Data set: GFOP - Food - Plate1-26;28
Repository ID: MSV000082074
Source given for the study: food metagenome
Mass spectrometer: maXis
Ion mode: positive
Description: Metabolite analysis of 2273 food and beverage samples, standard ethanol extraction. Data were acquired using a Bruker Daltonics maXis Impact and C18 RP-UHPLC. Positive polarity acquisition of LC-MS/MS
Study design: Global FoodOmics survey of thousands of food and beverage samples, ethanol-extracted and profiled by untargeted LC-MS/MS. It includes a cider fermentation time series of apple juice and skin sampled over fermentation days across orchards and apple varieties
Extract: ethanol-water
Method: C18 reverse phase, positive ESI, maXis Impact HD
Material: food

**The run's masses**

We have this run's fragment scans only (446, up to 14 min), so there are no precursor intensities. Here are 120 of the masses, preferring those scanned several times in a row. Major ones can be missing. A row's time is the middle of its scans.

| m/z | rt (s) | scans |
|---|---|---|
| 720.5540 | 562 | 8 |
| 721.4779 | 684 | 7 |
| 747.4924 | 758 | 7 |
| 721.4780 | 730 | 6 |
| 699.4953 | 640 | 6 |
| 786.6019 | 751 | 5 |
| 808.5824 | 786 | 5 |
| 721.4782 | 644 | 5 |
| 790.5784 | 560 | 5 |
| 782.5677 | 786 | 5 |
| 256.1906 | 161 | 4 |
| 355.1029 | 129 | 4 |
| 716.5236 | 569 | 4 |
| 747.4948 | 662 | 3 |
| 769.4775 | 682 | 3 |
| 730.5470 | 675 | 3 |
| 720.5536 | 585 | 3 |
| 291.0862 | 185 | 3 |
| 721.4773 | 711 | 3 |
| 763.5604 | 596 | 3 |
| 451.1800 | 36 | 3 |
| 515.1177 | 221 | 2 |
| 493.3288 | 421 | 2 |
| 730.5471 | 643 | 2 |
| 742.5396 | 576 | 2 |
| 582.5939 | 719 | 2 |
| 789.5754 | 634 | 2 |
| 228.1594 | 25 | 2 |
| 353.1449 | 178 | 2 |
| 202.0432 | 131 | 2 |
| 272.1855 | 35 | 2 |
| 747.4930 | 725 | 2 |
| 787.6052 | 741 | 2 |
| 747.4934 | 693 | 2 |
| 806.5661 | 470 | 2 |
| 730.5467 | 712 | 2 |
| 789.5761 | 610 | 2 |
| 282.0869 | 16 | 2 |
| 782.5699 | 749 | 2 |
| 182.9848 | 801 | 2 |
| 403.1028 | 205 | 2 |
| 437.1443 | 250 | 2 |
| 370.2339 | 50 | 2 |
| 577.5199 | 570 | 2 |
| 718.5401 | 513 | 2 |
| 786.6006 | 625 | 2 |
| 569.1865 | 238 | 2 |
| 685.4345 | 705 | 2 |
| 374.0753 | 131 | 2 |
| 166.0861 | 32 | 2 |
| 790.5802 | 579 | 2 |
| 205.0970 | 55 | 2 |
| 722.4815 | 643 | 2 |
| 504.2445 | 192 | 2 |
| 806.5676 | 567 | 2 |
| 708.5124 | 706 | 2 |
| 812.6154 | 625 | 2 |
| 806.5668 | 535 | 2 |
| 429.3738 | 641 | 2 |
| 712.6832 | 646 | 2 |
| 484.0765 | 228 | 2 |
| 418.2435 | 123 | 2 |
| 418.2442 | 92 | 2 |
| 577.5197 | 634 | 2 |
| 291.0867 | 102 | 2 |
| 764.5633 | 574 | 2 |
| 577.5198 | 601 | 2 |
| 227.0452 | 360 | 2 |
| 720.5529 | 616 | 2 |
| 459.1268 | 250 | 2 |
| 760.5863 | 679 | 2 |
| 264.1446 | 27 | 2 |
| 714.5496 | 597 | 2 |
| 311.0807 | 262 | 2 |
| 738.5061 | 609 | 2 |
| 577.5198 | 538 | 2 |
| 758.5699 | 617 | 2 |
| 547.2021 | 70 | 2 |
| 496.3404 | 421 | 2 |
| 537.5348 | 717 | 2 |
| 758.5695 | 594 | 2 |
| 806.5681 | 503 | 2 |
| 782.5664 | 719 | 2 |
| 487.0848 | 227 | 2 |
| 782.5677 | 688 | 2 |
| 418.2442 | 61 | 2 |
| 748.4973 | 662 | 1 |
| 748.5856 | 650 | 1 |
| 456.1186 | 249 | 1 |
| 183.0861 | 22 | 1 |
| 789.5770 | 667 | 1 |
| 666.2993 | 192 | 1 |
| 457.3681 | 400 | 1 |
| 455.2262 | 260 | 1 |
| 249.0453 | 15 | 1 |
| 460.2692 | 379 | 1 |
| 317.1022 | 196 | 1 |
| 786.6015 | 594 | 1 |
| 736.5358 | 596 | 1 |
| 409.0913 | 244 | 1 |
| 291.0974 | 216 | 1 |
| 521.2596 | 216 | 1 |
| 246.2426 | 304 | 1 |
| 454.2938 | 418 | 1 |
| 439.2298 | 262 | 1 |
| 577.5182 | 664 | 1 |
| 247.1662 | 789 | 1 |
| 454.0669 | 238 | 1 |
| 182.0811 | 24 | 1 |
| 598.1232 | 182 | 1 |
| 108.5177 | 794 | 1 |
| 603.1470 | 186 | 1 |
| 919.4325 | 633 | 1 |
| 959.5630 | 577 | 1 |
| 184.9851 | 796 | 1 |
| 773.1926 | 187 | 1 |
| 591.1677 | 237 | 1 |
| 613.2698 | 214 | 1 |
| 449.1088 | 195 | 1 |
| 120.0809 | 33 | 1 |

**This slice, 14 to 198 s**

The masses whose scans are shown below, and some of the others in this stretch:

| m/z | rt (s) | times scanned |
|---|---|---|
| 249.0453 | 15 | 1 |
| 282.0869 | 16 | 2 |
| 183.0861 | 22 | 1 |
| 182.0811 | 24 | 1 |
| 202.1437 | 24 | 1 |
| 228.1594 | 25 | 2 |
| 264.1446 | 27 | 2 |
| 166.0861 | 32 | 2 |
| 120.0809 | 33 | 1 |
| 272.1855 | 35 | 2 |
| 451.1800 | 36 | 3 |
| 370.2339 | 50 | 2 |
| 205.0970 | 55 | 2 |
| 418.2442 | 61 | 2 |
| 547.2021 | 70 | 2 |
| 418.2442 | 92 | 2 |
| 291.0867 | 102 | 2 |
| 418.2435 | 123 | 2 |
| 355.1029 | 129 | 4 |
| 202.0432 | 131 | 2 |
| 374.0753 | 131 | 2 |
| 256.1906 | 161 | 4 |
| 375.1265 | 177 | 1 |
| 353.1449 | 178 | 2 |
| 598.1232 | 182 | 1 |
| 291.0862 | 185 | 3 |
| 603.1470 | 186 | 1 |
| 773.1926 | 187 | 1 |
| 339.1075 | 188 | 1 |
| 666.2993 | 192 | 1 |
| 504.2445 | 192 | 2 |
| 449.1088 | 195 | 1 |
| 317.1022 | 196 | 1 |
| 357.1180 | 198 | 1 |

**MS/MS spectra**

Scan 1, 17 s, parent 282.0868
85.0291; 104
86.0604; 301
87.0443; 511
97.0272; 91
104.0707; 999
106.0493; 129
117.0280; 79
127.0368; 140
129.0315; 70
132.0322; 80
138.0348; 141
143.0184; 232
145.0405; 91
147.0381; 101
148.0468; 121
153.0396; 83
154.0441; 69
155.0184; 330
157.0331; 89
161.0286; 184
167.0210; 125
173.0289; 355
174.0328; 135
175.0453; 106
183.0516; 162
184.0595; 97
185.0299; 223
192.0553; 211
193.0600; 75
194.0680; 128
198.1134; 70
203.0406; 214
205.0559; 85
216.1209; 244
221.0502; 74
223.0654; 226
Fragments with one fitting formula: 104.0707 C4H10NO2+, 87.0443 C4H7O2+, 86.0604 C4H8NO+, 85.0291 C4H5O2+. Formula: undetermined. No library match.

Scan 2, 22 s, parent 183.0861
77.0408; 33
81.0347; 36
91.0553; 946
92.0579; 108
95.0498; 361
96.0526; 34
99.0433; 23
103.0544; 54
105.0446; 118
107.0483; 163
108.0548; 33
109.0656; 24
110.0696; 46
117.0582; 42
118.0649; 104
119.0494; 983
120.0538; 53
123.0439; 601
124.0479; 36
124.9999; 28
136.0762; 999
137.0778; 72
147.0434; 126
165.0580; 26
Ion formula C6H15O6+; adduct and structure open. Some main peaks are unassigned, so the spectrum may be mixed.

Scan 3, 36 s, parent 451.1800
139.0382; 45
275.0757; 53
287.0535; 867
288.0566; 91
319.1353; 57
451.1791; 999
Candidate ion formulas, none certain: C24H27N4O3S+ 0.19. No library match.

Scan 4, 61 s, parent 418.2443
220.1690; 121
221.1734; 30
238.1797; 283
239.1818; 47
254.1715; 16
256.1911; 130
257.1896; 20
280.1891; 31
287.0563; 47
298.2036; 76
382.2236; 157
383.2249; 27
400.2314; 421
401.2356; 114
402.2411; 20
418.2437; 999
Likely formula C20H35NO8 ([M+H]+, ion C20H36NO8+). (p = 0.89).
Fragment ions: 220.1690 = C14H22NO+; 238.1797 = C14H24NO2+; 256.1911 = C14H26NO3+; 257.1896 = C18H25O+; 382.2236 = C20H32NO6+ loss of 2 H2O; 400.2314 = C20H34NO7+ loss of H2O; 418.2437 = precursor

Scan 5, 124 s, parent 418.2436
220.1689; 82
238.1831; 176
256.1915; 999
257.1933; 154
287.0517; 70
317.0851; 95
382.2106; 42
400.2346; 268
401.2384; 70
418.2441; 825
Tentative composition C20H36NO8+. The call may need more than this one scan. (p = 0.78).
Fragment ions: 220.1689 = C14H22NO+; 256.1915 = C14H26NO3+; 400.2346 = C20H34NO7+ loss of H2O; 418.2441 = precursor

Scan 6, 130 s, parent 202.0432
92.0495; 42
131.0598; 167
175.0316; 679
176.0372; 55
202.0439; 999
[M+H]+ of C10H7N3S, probably Thiabendazole, c1ccc2[nH]c(-c3cscn3)nc2c1. (p = 0.81).
Fragment ions: 92.0495 = C6H6N+; 131.0598 = C8H7N2+ loss of C2HNS; 175.0316 = C9H7N2S+ loss of HCN; 202.0439 = precursor
Structure candidates, most likely first: Thiabendazole, c1ccc2[nH]c(-c3cscn3)nc2c1 as [M+H]+ 81%; 4-(3H-benzimidazol-1-ium-1-yl)-1,3-thiazole, c1ccc2c(c1)[nH]c[n+]2-c1cscn1 as [M+H]+ 7%; other 12%

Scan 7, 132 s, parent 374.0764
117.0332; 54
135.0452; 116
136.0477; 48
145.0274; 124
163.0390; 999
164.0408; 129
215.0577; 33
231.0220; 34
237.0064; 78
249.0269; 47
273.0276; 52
Formula: undetermined. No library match.

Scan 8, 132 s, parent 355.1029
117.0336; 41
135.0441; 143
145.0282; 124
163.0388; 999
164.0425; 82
Putatively Chlorogenic Acid (C16H18O9, [M+H]+): O=C(C=Cc1ccc(O)c(O)c1)OC1CC(O)(C(=O)O)CC(O)C1O Ambiguous: Cryptochlorogenic acid (O=C(C=Cc1ccc(O)c(O)c1)OC1C(O)CC(O)(C(=O)O)CC1O) fits too.
Fragment ions: 117.0336 = C8H5O+; 135.0441 = C8H7O2+; 145.0282 = C9H5O2+; 163.0388 = C9H7O3+

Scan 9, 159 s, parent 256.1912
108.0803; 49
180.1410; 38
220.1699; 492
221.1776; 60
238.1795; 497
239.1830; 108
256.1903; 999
Likely formula C14H25NO3 ([M+H]+, ion C14H26NO3+). (p = 0.87).
Fragment ions: 108.0803 = C7H10N+; 220.1699 = C14H22NO+ loss of 2 H2O; 221.1776 = C14H23NO+•; 238.1795 = C14H24NO2+ loss of H2O; 256.1903 = precursor

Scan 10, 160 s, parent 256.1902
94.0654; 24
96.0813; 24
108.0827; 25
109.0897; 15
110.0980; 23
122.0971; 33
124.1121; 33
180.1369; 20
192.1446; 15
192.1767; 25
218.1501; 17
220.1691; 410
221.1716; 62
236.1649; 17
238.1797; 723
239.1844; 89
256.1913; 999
Likely formula C14H25NO3 ([M+H]+, ion C14H26NO3+). (p = 0.93).
Fragment ions: 122.0971 = C8H12N+; 124.1121 = C8H14N+; 220.1691 = C14H22NO+ loss of 2 H2O; 238.1797 = C14H24NO2+ loss of H2O; 256.1913 = precursor

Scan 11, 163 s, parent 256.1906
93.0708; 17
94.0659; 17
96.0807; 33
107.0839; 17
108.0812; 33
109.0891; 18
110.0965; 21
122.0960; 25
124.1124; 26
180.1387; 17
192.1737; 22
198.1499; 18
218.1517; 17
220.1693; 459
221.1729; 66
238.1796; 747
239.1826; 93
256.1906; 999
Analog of delta-Undecalactone (CCCCCCC1CCCC(=O)O1); mass difference +71.0371, +C3H5NO. So [M+H]+ of C14H25NO3. The link is tentative.
Fragment ions: 93.0708 = C7H9+; 180.1387 = C11H18NO+ loss of C3H8O2; 220.1693 = C14H22NO+ loss of 2 H2O; 238.1796 = C14H24NO2+ loss of H2O; 256.1906 = precursor

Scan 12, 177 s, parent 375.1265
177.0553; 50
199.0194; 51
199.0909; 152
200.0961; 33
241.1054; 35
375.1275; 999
Tentative composition C14H24NaO10+. This scan alone may not settle the call.

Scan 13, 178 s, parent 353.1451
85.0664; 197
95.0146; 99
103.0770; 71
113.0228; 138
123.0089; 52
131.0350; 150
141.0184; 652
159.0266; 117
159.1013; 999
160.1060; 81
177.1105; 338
Likely formula C14H24O10 ([M+H]+, ion C14H25O10+). (p = 0.98).
Fragment ions: 113.0228 = C5H5O3+; 131.0350 = C5H7O4+; 141.0184 = C6H5O4+; 159.1013 = C8H15O3+

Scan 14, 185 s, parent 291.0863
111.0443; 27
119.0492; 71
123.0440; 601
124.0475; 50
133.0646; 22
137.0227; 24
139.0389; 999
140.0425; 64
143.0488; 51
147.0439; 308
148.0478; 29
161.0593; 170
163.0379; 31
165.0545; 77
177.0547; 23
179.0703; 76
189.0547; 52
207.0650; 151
Neutral formula C15H14O6 ([M+H]+); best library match epicatechin, SMILES Oc1cc(O)c2c(c1)OC(c1ccc(O)c(O)c1)C(O)C2. The isomer 3`,4,4`,5,7-Pentahydroxyflavan (Oc1cc(O)c2c(c1)OC(c1ccc(O)c(O)c1)CC2O) fits about as well.
Fragment ions: 111.0443 = C6H7O2+; 119.0492 = C8H7O+; 123.0440 = C7H7O2+; 133.0646 = C9H9O+; 137.0227 = C7H5O3+; 139.0389 = C7H7O3+; 143.0488 = C10H7O+; 147.0439 = C9H7O2+; 161.0593 = C10H9O2+; 165.0545 = C9H9O3+; 177.0547 = C10H9O3+; 179.0703 = C10H11O3+; 189.0547 = C11H9O3+; 207.0650 = C11H11O4+ loss of C4H4O2

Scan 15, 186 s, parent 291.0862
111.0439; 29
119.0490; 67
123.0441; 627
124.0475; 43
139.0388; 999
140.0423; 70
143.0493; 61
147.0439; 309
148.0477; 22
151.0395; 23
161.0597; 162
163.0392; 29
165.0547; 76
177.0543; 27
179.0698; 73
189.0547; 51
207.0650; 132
C15H14O6, seen as [M+H]+. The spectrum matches epicatechin, Oc1cc(O)c2c(c1)OC(c1ccc(O)c(O)c1)C(O)C2 (MSI level 2). Could also be 3`,4,4`,5,7-Pentahydroxyflavan (Oc1cc(O)c2c(c1)OC(c1ccc(O)c(O)c1)CC2O).
Fragment ions: 111.0439 = C6H7O2+; 119.0490 = C8H7O+; 123.0441 = C7H7O2+; 139.0388 = C7H7O3+; 143.0493 = C10H7O+; 147.0439 = C9H7O2+; 151.0395 = C8H7O3+; 161.0597 = C10H9O2+; 163.0392 = C9H7O3+; 165.0547 = C9H9O3+; 177.0543 = C10H9O3+; 179.0698 = C10H11O3+; 189.0547 = C11H9O3+; 207.0650 = C11H11O4+ loss of C4H4O2

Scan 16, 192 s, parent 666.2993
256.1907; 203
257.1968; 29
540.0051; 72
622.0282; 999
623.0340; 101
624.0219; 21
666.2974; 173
Tentative composition C30H44N5O12+. This ion alone may not settle the call. Some main peaks are unassigned, so the spectrum may be mixed.

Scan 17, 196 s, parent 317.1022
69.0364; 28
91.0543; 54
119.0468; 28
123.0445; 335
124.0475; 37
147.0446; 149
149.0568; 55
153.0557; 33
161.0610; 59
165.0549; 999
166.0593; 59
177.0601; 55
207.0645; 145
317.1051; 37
Likely formula C17H16O6 ([M+H]+, ion C17H17O6+). (p = 0.86).
Fragment ions: 91.0543 = C7H7+; 123.0445 = C7H7O2+; 147.0446 = C9H7O2+; 165.0549 = C9H9O3+; 207.0645 = C11H11O4+; 317.1051 = precursor

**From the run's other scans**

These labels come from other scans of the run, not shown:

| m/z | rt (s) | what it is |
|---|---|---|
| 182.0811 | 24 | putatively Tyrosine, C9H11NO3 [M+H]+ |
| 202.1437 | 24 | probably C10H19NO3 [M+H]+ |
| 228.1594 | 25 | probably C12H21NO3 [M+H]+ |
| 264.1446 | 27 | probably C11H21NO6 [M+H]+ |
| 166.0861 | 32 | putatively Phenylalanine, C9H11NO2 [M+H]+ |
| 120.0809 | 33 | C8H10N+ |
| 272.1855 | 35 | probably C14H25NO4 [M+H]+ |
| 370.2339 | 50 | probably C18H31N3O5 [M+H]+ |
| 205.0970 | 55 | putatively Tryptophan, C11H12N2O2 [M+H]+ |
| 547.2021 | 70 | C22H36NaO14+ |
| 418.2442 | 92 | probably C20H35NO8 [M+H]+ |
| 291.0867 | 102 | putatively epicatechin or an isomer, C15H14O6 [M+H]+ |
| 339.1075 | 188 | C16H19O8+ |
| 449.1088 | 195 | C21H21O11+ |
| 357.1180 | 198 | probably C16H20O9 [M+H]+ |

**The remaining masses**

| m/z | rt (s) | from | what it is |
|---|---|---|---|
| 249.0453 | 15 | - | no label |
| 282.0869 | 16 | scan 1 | no label |
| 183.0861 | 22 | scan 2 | probably C6H15O6+ (the spectrum may be mixed) |
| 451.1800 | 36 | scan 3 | no label |
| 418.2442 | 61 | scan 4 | probably C20H35NO8 [M+H]+ |
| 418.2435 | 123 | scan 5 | tentatively C20H36NO8+ |
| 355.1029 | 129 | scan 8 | putatively Chlorogenic Acid or an isomer, C16H18O9 [M+H]+ |
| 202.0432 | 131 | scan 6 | likely Thiabendazole, C10H7N3S [M+H]+ |
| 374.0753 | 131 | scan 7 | no label |
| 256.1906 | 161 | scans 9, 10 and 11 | probably C14H25NO3 [M+H]+ |
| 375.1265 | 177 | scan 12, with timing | probably [M+Na]+ of the molecule that gives 353.1449 (C14H24O10) |
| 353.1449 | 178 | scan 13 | probably C14H24O10 [M+H]+ |
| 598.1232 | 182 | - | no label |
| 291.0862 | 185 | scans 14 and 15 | putatively epicatechin or an isomer, C15H14O6 [M+H]+ |
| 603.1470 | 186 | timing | probably [2M+Na]+ of the molecule that gives 291.0862 (putatively epicatechin or an isomer) |
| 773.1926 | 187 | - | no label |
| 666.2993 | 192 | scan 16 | tentatively C30H44N5O12+ (the spectrum may be mixed) |
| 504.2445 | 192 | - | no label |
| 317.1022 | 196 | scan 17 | probably C17H16O6 [M+H]+ |

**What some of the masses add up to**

- At 178 s, 2 masses probably come from one molecule, C14H24O10: 353.1449 [M+H]+ and 375.1265 [M+Na]+.
- At 185 s, 2 masses probably come from one molecule, putatively epicatechin or an isomer (C15H14O6): 291.0862 [M+H]+ and 603.1470 [2M+Na]+.